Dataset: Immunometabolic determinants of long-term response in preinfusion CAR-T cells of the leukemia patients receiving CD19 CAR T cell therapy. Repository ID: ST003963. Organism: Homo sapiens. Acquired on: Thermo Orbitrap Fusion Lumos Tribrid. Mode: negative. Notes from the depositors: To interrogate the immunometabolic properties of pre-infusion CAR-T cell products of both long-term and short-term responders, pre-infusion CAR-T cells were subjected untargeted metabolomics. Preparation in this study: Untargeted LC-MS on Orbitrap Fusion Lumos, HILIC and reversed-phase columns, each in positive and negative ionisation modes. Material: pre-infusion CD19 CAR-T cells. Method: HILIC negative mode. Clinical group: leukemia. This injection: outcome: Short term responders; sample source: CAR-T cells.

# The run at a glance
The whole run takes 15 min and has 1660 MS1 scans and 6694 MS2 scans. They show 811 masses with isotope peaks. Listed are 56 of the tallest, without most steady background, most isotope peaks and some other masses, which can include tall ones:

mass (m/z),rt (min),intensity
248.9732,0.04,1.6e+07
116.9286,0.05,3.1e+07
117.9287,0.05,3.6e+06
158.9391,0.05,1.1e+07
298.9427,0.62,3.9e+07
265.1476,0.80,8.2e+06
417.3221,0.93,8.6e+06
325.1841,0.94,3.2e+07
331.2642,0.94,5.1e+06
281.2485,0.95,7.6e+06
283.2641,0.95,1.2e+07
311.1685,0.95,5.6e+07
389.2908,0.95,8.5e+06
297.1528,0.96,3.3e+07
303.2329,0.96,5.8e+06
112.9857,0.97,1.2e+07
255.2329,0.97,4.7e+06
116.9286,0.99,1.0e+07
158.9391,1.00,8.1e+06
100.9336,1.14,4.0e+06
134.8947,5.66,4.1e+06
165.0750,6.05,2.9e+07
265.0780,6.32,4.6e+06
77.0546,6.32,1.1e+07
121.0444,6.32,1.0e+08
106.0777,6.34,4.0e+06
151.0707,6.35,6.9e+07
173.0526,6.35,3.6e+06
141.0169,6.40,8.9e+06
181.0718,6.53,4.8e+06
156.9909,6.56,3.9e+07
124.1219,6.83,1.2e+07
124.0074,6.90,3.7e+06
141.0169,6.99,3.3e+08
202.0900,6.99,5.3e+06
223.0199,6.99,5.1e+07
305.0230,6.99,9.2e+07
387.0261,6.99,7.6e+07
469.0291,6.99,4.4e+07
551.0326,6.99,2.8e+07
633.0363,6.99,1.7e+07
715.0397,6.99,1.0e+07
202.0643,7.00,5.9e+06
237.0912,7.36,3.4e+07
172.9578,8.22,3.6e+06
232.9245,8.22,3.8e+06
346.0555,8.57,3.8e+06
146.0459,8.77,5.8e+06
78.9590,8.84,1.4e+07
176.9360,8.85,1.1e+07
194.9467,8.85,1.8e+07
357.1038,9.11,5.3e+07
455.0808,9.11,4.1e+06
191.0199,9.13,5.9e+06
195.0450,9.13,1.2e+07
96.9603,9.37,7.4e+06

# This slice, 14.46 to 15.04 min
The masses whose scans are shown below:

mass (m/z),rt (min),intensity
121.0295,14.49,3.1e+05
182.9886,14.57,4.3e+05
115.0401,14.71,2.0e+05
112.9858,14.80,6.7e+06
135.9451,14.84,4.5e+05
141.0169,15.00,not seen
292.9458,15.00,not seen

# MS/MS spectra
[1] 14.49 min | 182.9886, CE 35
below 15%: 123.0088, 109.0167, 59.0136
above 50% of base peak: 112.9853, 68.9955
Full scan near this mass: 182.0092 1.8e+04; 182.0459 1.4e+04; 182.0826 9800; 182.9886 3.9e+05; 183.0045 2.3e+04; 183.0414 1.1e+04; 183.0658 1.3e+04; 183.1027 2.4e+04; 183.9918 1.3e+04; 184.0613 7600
Ion formula C3HF6O2-; adduct and structure open. Confidence 0.97. Likely class: Organooxygen compounds. This scan alone may not settle the call.
Peaks:
- m/z 68.9955 CF3- (C2HF3O2 lost)
- m/z 112.9853 C2F3O2- (CHF3 lost)

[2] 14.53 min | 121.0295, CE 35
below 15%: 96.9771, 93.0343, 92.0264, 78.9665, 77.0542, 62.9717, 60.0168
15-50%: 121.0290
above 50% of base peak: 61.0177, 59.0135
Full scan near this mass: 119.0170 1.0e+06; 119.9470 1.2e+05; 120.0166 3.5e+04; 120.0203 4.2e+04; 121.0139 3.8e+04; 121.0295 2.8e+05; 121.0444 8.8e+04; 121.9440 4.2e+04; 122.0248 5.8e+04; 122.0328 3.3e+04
Ion C7H5O2-, likely [M-H]- of C7H6O2; structure open.

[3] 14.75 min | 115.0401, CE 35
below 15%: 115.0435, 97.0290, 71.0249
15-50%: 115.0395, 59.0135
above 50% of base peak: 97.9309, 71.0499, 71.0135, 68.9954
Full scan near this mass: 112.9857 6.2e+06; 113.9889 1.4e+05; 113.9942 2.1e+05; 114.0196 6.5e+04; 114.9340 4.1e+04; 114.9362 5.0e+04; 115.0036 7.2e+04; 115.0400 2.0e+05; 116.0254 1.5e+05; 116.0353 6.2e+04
Ion formula C5H7O3-; adduct and structure open. The spectrum may be mixed.

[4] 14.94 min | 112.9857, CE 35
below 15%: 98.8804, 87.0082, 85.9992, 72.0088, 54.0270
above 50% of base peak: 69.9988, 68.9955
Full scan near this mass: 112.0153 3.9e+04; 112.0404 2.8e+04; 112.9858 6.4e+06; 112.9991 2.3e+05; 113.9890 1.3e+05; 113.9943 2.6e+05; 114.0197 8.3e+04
Ion formula C2F3O2-; adduct and structure open. This scan alone may not settle the call. Some main peaks are unassigned, so the spectrum may be mixed.

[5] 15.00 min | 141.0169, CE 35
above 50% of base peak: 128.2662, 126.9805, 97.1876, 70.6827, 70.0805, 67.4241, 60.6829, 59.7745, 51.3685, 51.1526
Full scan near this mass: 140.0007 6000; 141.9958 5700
Ion formula C4H6NaO4-; adduct and structure open. This ion alone may not settle the call. Some main peaks are unassigned, so the spectrum may be mixed.

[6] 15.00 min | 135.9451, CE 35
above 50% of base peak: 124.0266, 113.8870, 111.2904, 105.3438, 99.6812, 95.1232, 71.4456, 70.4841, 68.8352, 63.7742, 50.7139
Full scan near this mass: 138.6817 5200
Likely inorganic or metal-containing ion. This scan alone may not settle the call. Confidence 0.76.

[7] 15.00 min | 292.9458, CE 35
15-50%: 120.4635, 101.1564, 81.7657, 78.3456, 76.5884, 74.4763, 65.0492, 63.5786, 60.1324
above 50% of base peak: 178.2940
Likely inorganic or metal-containing ion. This scan alone may not settle the call. Confidence 0.78.

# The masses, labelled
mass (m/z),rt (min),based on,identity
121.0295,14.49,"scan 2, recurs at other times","probably C7H6O2 [M-H]- (perhaps background, or a peak's tail)"
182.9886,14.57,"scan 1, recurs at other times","probably C3HF6O2- (perhaps background, or a peak's tail)"
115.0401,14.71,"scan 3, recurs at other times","probably C5H7O3- (the spectrum may be mixed) (perhaps background, or a peak's tail)"
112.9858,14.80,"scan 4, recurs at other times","probably C2F3O2- (the spectrum may be mixed) (perhaps background, or a peak's tail)"
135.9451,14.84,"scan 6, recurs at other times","probably an inorganic or metal-containing ion (perhaps background, or a peak's tail)"
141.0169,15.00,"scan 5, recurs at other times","probably C4H6NaO4- (the spectrum may be mixed) (not in the survey scan, so doubtful) (perhaps background, or a peak's tail)"
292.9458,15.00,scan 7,"probably an inorganic or metal-containing ion (not in the survey scan, so doubtful)"